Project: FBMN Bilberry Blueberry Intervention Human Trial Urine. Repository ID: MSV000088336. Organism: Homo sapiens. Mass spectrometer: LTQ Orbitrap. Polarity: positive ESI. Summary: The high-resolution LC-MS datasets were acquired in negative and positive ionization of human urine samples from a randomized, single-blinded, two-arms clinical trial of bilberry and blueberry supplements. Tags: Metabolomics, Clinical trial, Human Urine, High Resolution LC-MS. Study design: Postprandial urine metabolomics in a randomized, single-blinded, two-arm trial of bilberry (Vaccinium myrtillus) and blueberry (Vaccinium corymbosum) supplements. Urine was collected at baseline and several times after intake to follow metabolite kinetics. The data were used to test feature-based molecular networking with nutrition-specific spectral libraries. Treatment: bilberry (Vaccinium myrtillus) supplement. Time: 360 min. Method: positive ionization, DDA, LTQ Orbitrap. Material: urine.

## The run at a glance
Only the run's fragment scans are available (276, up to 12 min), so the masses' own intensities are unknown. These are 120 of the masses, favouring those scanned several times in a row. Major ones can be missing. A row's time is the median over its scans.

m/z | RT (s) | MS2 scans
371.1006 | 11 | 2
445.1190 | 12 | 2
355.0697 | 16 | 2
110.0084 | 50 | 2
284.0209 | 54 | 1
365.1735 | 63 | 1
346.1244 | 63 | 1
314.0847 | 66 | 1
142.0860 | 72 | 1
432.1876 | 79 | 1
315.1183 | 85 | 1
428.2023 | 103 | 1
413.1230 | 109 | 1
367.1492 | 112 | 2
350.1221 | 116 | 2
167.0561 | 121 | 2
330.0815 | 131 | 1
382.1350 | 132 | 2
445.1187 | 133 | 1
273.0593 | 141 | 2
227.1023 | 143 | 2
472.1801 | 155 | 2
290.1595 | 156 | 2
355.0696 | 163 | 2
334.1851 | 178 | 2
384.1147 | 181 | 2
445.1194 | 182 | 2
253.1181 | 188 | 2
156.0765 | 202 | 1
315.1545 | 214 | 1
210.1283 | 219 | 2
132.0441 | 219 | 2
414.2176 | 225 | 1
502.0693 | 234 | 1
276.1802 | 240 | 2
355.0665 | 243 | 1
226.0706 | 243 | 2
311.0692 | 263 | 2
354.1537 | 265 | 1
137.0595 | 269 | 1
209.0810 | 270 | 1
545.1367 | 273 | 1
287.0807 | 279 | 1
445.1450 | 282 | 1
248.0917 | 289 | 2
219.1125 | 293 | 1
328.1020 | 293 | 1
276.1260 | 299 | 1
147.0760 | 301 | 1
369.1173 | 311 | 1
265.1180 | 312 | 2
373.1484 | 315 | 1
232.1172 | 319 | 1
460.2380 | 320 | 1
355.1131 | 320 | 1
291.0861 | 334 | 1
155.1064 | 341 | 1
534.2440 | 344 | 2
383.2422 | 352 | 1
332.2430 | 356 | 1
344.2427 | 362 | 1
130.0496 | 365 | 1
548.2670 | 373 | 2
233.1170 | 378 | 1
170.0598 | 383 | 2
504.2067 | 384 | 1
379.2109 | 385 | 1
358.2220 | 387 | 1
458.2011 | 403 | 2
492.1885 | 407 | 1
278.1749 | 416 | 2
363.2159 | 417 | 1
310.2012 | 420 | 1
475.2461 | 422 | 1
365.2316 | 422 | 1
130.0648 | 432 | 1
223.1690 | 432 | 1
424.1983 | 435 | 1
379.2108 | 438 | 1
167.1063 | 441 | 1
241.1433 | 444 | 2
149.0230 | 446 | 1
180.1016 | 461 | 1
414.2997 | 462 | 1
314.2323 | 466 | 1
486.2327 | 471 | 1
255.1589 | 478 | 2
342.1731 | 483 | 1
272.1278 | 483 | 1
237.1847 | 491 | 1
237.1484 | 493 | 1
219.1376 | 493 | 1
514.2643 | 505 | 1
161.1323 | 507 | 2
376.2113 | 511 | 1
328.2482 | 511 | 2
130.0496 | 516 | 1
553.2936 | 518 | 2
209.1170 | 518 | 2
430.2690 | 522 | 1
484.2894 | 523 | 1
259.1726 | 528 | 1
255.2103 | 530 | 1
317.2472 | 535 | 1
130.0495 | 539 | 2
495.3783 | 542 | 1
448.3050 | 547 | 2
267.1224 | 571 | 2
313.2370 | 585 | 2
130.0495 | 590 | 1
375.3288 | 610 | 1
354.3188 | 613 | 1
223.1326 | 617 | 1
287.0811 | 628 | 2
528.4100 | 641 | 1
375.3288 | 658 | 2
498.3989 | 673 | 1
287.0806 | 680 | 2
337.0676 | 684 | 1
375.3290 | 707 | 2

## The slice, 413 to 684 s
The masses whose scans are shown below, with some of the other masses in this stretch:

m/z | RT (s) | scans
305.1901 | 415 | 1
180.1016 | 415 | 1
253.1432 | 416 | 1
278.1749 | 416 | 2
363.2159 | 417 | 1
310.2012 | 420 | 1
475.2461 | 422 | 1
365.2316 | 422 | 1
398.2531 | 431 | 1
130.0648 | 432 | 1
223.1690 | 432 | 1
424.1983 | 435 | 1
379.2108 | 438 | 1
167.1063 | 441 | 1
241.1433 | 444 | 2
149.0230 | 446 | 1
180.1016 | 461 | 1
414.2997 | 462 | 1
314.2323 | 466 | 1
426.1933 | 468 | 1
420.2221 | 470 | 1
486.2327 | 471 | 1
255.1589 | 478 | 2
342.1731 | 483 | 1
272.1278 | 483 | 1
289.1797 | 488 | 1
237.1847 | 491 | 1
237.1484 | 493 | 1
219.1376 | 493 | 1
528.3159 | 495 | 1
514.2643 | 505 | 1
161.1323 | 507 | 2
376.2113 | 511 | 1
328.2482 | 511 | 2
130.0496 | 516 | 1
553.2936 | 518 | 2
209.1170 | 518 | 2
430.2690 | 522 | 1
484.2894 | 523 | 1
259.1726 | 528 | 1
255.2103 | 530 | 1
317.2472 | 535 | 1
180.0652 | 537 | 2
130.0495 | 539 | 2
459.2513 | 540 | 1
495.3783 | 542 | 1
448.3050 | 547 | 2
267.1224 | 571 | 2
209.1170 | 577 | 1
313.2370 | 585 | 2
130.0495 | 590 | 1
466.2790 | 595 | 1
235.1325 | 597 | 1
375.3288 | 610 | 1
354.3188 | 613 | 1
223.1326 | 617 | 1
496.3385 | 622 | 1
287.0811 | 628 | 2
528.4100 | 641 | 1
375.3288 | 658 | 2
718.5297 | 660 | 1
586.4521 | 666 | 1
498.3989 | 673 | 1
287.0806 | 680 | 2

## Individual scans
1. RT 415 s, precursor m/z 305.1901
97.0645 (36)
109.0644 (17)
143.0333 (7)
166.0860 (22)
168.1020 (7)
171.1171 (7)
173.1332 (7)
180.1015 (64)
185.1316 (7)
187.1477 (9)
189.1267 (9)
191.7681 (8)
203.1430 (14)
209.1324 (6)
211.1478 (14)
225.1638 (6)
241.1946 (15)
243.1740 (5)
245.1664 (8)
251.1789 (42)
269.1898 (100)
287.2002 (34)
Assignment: No formula scored well. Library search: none.

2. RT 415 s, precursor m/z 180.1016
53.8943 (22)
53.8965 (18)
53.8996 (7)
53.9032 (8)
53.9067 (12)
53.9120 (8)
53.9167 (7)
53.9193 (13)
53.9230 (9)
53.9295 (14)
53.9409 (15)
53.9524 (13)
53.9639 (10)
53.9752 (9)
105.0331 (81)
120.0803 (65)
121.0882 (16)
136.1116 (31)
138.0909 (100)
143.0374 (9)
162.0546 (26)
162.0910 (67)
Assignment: Ion C10H14NO2+, likely [M+H]+ of C10H13NO2; structure open. Confidence 0.90.
Fragment ions: m/z 162.0910 C10H12NO+ | m/z 138.0909 C8H12NO+ | m/z 136.1116 C9H14N+ | m/z 121.0882 C8H11N+• | m/z 120.0803 C8H10N+ | m/z 105.0331 C7H5O+

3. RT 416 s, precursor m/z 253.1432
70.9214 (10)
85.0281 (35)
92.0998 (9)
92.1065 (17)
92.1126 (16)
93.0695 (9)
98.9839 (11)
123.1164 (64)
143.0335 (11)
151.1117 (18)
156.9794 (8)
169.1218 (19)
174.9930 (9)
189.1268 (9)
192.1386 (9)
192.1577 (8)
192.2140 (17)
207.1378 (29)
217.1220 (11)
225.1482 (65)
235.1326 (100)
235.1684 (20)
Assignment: Composition C14H21O4+; not identified further. Confidence 0.96.
Fragment ions: m/z 235.1326 C14H19O3+ | m/z 225.1482 C13H21O3+ | m/z 217.1220 C14H17O2+ | m/z 207.1378 C13H19O2+ | m/z 189.1268 C13H17O+ | m/z 169.1218 C10H17O2+ | m/z 151.1117 C10H15O+ | m/z 123.1164 C9H15+ | m/z 93.0695 C7H9+ | m/z 85.0281 C4H5O2+

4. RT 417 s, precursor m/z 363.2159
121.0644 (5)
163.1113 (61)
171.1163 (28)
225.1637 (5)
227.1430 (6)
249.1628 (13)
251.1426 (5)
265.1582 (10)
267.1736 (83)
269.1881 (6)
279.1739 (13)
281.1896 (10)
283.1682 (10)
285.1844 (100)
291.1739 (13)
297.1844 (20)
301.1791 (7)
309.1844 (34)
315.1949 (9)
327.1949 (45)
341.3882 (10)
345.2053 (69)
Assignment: Ion C21H31O5+, likely [M+H]+ of C21H30O5; structure open. Confidence 0.97. Likely class: Steroids and steroid derivatives.
Fragment ions: m/z 345.2053 C21H29O4+ | m/z 327.1949 C21H27O3+ | m/z 315.1949 C20H27O3+ | m/z 309.1844 C21H25O2+ | m/z 301.1791 C19H25O3+ | m/z 297.1844 C20H25O2+ | m/z 291.1739 C21H23O+ | m/z 285.1844 C19H25O2+ | m/z 283.1682 C19H23O2+ | m/z 281.1896 C20H25O+ | m/z 279.1739 C20H23O+ | m/z 267.1736 C19H23O+ | m/z 265.1582 C19H21O+ | m/z 251.1426 C18H19O+ | m/z 249.1628 C19H21+ | m/z 227.1430 C16H19O+ | m/z 225.1637 C17H21+ | m/z 171.1163 C13H15+ | m/z 163.1113 C11H15O+ | m/z 121.0644 C8H9O+
Candidates for C21H30O5 [M+H]+, with the chance of each: CC12CCC(=O)C=C1CCC1C2C(=O)CC2(C)C1CCC2(O)C(O)CO 0.18 | CC12CCC(=O)C=C1CCC1C2C(O)CC23COC(O)(CO)C2CCC13 0.08 | CC12CCC(=O)C=C1CCC1C2C(O)CC2(C)C1CCC21OC1(O)CO 0.06 | CC12CCC(=O)C=C1CCC1C2C(=O)CC2(C)C(C(O)CO)CCC12O 0.05 | none of these 0.63

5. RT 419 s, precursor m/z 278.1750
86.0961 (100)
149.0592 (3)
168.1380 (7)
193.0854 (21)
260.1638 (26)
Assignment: [M+H]+ of C16H23NO3, probably O=C(CCCCc1ccc(O)c(O)c1)N1CCCCC1. Confidence 0.78.
Fragment ions: m/z 260.1638 C16H22NO2+ | m/z 193.0854 C11H13O3+ | m/z 168.1380 C10H18NO+ | m/z 86.0961 C5H12N+
Candidates for C16H23NO3 [M+H]+, with the chance of each: O=C(CCCCc1ccc(O)c(O)c1)N1CCCCC1 0.78 | none of these 0.22

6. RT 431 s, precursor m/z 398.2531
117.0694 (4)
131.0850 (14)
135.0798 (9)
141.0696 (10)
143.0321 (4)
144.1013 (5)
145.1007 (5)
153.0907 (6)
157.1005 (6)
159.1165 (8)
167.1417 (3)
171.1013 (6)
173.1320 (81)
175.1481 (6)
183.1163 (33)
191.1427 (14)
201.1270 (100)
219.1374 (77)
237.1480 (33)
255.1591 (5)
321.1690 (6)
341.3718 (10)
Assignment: Composition C21H36NO6+; not identified further. Confidence 0.98. Likely class: Fatty Acyls.
Fragment ions: m/z 321.1690 C18H25O5+ | m/z 255.1591 C14H23O4+ | m/z 237.1480 C14H21O3+ | m/z 219.1374 C14H19O2+ | m/z 201.1270 C14H17O+ | m/z 191.1427 C13H19O+ | m/z 183.1163 C14H15+ | m/z 175.1481 C13H19+ | m/z 173.1320 C13H17+ | m/z 171.1013 C9H15O3+ | m/z 159.1165 C12H15+ | m/z 157.1005 C12H13+ | m/z 153.0907 C9H13O2+ | m/z 145.1007 C11H13+ | m/z 144.1013 C7H14NO2+ | m/z 141.0696 C11H9+ | m/z 135.0798 C9H11O+ | m/z 131.0850 C10H11+ | m/z 117.0694 C9H9+

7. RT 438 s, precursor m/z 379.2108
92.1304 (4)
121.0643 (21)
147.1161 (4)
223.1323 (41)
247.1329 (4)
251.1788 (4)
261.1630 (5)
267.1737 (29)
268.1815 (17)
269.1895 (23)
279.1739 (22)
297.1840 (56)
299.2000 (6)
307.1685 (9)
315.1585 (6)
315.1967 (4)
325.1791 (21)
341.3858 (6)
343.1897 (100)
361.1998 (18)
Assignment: Composition C21H31O6+; not identified further. Confidence 1.00.
Fragment ions: m/z 361.1998 C21H29O5+ | m/z 343.1897 C21H27O4+ | m/z 325.1791 C21H25O3+ | m/z 315.1585 C19H23O4+ | m/z 307.1685 C21H23O2+ | m/z 299.2000 C20H27O2+ | m/z 297.1840 C20H25O2+ | m/z 279.1739 C20H23O+ | m/z 269.1895 C19H25O+ | m/z 268.1815 C19H24O+• | m/z 267.1737 C19H23O+ | m/z 261.1630 C20H21+ | m/z 223.1323 C13H19O3+ | m/z 121.0643 C8H9O+

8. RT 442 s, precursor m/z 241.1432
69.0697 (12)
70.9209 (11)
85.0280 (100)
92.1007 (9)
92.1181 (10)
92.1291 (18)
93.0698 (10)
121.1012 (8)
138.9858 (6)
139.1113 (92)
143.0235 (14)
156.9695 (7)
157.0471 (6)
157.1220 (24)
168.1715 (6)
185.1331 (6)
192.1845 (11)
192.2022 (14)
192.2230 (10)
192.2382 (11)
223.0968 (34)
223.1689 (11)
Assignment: Best ion formula, uncertain: C13H21O4+. This scan alone may not settle the call. Confidence 0.84.
Fragment ions: m/z 157.1220 C9H17O2+ | m/z 139.1113 C9H15O+ | m/z 121.1012 C9H13+ | m/z 93.0698 C7H9+ | m/z 85.0280 C4H5O2+ | m/z 69.0697 C5H9+

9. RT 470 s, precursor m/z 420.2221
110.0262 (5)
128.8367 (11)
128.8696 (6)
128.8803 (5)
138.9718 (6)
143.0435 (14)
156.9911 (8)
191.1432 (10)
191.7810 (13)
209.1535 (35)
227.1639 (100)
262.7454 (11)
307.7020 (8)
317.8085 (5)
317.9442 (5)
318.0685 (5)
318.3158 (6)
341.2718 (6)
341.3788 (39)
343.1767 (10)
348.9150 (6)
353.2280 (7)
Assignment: Best ion formula, uncertain: C19H34NO9+. Confidence 0.83.
Fragment ions: m/z 227.1639 C13H23O3+ | m/z 209.1535 C13H21O2+ | m/z 191.1432 C13H19O+

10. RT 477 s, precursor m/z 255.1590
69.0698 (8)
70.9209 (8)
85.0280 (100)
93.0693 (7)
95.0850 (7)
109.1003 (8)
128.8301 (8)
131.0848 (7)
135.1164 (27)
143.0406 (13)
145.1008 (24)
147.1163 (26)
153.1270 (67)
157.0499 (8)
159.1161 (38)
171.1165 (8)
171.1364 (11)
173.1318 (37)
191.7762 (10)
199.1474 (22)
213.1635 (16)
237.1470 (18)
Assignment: Ion C14H23O4+, likely [M+H]+ of C14H22O4; structure open. Confidence 0.73.
Fragment ions: m/z 237.1470 C14H21O3+ | m/z 173.1318 C13H17+ | m/z 171.1165 C13H15+ | m/z 159.1161 C12H15+ | m/z 157.0499 C7H9O4+ | m/z 153.1270 C10H17O+ | m/z 147.1163 C11H15+ | m/z 145.1008 C11H13+ | m/z 135.1164 C10H15+ | m/z 131.0848 C10H11+ | m/z 109.1003 C8H13+ | m/z 95.0850 C7H11+ | m/z 93.0693 C7H9+ | m/z 85.0280 C4H5O2+ | m/z 69.0698 C5H9+

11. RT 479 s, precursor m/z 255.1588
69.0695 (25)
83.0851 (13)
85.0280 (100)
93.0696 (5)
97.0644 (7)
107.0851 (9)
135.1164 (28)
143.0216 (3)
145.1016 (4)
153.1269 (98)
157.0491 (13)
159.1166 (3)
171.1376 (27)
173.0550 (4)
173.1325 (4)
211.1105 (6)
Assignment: Composition C14H23O4+; not identified further. Confidence 0.99.
Fragment ions: m/z 171.1376 C10H19O2+ | m/z 157.0491 C7H9O4+ | m/z 153.1269 C10H17O+ | m/z 135.1164 C10H15+ | m/z 107.0851 C8H11+ | m/z 97.0644 C6H9O+ | m/z 93.0696 C7H9+ | m/z 85.0280 C4H5O2+ | m/z 83.0851 C6H11+ | m/z 69.0695 C5H9+

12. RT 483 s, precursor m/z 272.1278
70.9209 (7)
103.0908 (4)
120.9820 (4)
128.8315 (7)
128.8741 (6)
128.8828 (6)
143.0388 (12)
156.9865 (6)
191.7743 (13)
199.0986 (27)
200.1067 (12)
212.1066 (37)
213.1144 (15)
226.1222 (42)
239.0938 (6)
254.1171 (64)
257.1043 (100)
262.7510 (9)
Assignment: Composition C16H18NO3+; not identified further. Confidence 1.00.
Fragment ions: m/z 257.1043 C15H15NO3+• | m/z 254.1171 C16H16NO2+ | m/z 226.1222 C15H16NO+ | m/z 213.1144 C14H15NO+• | m/z 212.1066 C14H14NO+ | m/z 200.1067 C13H14NO+ | m/z 199.0986 C13H13NO+•

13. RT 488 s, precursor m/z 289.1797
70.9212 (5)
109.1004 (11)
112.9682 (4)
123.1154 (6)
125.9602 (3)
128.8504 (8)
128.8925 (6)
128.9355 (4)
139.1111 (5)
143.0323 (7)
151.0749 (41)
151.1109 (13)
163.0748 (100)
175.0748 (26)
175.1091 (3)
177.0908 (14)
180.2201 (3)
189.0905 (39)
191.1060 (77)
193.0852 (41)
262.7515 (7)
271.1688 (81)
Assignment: Composition C18H25O3+; not identified further. Confidence 0.99.
Fragment ions: m/z 271.1688 C18H23O2+ | m/z 193.0852 C11H13O3+ | m/z 191.1060 C12H15O2+ | m/z 189.0905 C12H13O2+ | m/z 177.0908 C11H13O2+ | m/z 175.0748 C11H11O2+ | m/z 163.0748 C10H11O2+ | m/z 151.1109 C10H15O+ | m/z 151.0749 C9H11O2+ | m/z 139.1111 C9H15O+ | m/z 109.1004 C8H13+

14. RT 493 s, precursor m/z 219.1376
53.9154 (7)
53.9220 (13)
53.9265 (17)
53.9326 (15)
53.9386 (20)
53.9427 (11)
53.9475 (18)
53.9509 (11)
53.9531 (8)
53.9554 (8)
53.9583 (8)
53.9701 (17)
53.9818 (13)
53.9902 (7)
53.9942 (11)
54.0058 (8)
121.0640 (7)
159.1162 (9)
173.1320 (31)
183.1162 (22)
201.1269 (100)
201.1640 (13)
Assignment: Composition C14H19O2+; not identified further. Some main peaks are unassigned, so the spectrum may be mixed.

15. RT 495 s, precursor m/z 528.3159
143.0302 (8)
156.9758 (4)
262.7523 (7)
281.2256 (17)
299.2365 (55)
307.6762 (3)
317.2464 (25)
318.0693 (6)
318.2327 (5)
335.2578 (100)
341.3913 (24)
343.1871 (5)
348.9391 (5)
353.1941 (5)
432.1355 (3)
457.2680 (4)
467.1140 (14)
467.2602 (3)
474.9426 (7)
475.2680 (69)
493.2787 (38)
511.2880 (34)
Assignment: Ion C27H46NO9+, likely [M+NH4]+ of C27H42O9; structure open. Confidence 0.97. Likely class: Steroids and steroid derivatives.
Fragment ions: m/z 511.2880 C27H43O9+ | m/z 493.2787 C27H41O8+ | m/z 475.2680 C27H39O7+ | m/z 353.1941 C19H29O6+ | m/z 335.2578 C21H35O3+ | m/z 317.2464 C21H33O2+ | m/z 299.2365 C21H31O+ | m/z 281.2256 C21H29+

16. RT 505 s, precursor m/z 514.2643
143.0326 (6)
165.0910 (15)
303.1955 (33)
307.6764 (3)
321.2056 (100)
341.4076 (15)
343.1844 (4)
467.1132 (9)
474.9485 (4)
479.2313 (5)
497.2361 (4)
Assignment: Ion C25H40NO10+, likely [M+NH4]+ of C25H36O10; structure open. Confidence 0.95.
Fragment ions: m/z 497.2361 C25H37O10+ | m/z 321.2056 C19H29O4+ | m/z 303.1955 C19H27O3+ | m/z 165.0910 C10H13O2+

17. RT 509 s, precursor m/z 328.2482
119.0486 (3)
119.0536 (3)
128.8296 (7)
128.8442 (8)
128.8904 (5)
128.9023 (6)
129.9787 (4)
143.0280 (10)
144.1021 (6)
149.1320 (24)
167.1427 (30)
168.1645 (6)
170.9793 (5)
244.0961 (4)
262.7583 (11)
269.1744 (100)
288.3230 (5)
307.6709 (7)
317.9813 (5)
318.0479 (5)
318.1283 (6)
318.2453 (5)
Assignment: Composition C18H34NO4+; not identified further. This scan alone may not settle the call. Confidence 0.93.
Fragment ions: m/z 269.1744 C15H25O4+ | m/z 167.1427 C11H19O+ | m/z 149.1320 C11H17+ | m/z 144.1021 C7H14NO2+

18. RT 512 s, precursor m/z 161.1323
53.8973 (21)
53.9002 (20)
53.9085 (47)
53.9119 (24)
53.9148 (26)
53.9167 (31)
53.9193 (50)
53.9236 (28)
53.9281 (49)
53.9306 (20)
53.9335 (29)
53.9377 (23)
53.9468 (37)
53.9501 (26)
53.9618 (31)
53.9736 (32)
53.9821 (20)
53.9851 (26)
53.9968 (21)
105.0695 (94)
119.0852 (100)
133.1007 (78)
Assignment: Best ion formula, uncertain: C12H17+. Some main peaks are unassigned, so the spectrum may be mixed.

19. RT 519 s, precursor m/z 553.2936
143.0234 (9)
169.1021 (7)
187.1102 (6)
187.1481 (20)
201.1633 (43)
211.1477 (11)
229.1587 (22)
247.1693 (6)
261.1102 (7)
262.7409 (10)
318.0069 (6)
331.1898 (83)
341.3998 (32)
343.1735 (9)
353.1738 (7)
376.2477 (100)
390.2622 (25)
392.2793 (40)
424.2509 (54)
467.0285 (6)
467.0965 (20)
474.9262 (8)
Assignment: Best ion formula, uncertain: C28H45N2O7S+. Confidence 0.58.
Fragment ions: m/z 424.2509 C23H38NO4S+ | m/z 392.2793 C23H38NO4+ | m/z 390.2622 C23H36NO4+ | m/z 376.2477 C22H34NO4+ | m/z 353.1738 C14H29N2O6S+ | m/z 343.1735 C17H27O7+ | m/z 331.1898 C20H27O4+ | m/z 247.1693 C16H23O2+ | m/z 229.1587 C16H21O+ | m/z 211.1477 C16H19+ | m/z 201.1633 C15H21+ | m/z 187.1481 C14H19+

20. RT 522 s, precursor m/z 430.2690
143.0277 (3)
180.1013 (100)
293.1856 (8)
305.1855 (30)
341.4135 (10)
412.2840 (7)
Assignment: Best ion formula, uncertain: C24H36N3O4+. Confidence 0.60.
Fragment ions: m/z 305.1855 C17H25N2O3+ | m/z 293.1856 C16H25N2O3+ | m/z 180.1013 C10H14NO2+

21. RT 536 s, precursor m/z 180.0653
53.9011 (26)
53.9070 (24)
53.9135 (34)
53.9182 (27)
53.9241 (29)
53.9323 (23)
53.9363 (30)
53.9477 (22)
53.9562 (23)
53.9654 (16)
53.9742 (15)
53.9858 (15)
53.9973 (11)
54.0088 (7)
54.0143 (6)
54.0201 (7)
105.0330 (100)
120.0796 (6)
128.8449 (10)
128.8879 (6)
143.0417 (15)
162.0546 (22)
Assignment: Composition C9H10NO3+; not identified further. This scan alone may not settle the call. Some main peaks are unassigned, so the spectrum may be mixed.

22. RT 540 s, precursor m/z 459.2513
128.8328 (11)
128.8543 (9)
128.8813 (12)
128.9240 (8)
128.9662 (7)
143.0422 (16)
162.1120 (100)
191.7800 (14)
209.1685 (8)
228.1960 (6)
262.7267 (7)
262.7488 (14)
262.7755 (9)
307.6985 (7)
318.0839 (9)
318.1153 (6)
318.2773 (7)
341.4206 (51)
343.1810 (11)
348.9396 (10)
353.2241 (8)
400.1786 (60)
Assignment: Mass differences fit C3H9N to 400.1786. No formula scored well. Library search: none.

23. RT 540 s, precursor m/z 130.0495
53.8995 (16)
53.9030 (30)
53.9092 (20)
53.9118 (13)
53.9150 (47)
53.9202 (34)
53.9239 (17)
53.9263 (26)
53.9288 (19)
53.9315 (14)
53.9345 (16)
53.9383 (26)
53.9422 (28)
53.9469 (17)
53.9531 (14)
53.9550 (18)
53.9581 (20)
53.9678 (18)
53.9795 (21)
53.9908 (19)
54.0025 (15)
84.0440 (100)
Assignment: Ion C5H8NO3+, likely [M+H]+ of C5H7NO3; structure open. Some main peaks are unassigned, so the spectrum may be mixed.

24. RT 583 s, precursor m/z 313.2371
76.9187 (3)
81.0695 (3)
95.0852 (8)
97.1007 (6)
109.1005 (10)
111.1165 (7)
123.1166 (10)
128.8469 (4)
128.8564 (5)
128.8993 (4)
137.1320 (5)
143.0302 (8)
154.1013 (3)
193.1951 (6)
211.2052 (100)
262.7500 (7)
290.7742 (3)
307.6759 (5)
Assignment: Ion C18H33O4+, likely [M+H]+ of C18H32O4; structure open. Confidence 0.76.
Fragment ions: m/z 211.2052 C14H27O+ | m/z 193.1951 C14H25+ | m/z 137.1320 C10H17+ | m/z 123.1166 C9H15+ | m/z 111.1165 C8H15+ | m/z 109.1005 C8H13+ | m/z 97.1007 C7H13+ | m/z 95.0852 C7H11+

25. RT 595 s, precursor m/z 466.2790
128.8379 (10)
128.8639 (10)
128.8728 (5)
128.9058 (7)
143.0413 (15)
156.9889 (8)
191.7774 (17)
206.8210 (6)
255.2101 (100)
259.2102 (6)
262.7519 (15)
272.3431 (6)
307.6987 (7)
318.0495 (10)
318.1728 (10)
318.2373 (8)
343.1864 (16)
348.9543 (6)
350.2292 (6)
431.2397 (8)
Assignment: Best ion formula, uncertain: C25H40NO7+. Confidence 0.81.
Fragment ions: m/z 255.2101 C19H27+

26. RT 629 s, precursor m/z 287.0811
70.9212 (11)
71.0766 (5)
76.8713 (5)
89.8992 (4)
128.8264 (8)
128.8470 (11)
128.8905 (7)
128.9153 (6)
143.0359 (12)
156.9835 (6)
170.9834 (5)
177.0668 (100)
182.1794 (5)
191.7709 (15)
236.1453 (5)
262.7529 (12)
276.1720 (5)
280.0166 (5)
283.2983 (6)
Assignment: Ion C9H21O6P2+, likely [M+H]+ of C9H20O6P2; structure open. This scan alone may not settle the call. Confidence 0.70.
Fragment ions: m/z 177.0668 C7H14O3P+
Candidates for C9H20O6P2 [M+H]+, with the chance of each: CCC1(COP(C)(=O)OC)COP(C)(=O)OC1 0.24 | none of these 0.76

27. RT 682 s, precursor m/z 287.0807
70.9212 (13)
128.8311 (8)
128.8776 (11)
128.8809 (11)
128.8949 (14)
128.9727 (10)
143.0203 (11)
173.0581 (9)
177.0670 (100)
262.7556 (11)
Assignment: Tentatively CCC1(COP(C)(=O)OC)COP(C)(=O)OC1 (C9H20O6P2, [M+H]+). This scan alone may not settle the call. Confidence 0.52.
Fragment ions: m/z 177.0670 C7H14O3P+ | m/z 128.9727 C4H2O3P+
Candidates for C9H20O6P2 [M+H]+, with the chance of each: CCC1(COP(C)(=O)OC)COP(C)(=O)OC1 0.52 | none of these 0.48

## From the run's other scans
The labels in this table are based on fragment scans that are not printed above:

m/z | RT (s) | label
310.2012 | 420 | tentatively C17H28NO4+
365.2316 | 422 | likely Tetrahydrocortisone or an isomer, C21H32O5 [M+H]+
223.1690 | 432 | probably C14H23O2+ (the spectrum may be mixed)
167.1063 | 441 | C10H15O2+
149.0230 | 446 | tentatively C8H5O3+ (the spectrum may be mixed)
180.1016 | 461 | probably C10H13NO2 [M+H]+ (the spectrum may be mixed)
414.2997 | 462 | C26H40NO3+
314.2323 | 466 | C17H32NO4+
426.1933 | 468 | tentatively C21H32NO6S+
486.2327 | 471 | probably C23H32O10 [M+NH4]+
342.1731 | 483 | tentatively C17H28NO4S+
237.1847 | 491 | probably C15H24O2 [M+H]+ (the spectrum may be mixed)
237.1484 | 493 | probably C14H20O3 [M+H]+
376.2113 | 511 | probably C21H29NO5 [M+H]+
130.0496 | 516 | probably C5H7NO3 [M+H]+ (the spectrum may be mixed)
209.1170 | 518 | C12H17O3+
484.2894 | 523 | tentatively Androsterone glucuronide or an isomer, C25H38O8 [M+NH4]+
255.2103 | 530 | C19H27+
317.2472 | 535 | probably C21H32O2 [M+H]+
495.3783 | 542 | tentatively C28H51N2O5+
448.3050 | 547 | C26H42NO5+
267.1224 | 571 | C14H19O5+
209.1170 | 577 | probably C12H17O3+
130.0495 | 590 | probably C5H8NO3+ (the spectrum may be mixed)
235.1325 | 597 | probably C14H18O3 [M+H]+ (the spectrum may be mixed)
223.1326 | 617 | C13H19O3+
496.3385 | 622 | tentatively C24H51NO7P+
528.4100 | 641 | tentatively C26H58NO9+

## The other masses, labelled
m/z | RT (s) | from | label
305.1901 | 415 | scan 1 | unlabelled
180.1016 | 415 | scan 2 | probably C10H13NO2 [M+H]+
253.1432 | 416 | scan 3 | C14H21O4+
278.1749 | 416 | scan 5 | likely O=C(CCCCc1ccc(O)c(O)c1)N1CCCCC1, C16H23NO3 [M+H]+
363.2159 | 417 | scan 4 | probably C21H30O5 [M+H]+
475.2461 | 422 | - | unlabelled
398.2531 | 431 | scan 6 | C21H36NO6+
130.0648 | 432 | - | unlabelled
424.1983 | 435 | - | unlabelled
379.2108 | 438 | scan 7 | C21H31O6+
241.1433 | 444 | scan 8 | tentatively C13H21O4+
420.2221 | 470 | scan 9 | tentatively C19H34NO9+
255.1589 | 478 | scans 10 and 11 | probably C14H22O4 [M+H]+
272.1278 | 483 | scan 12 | C16H18NO3+
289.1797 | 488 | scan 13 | C18H25O3+
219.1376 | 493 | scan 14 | probably C14H19O2+ (the spectrum may be mixed)
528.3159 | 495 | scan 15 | probably C27H42O9 [M+NH4]+
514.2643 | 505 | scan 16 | probably C25H36O10 [M+NH4]+
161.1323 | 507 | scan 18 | tentatively C12H17+ (the spectrum may be mixed)
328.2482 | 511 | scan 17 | probably C18H34NO4+
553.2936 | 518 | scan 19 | tentatively C28H45N2O7S+
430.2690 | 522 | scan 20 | tentatively C24H36N3O4+
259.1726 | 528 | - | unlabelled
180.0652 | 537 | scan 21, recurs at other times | probably C9H10NO3+ (the spectrum may be mixed) (perhaps background, or a peak's tail)
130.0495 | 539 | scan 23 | probably C5H7NO3 [M+H]+ (the spectrum may be mixed)
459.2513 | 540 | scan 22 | unlabelled
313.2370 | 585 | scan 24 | probably C18H32O4 [M+H]+
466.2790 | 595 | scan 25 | tentatively C25H40NO7+
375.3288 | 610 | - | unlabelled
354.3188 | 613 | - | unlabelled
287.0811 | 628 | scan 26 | probably C9H20O6P2 [M+H]+
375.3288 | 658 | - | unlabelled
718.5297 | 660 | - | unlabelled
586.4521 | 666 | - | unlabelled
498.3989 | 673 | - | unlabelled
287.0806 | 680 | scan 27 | tentatively CCC1(COP(C)(=O)OC)COP(C)(=O)OC1, C9H20O6P2 [M+H]+, usually a lab contaminant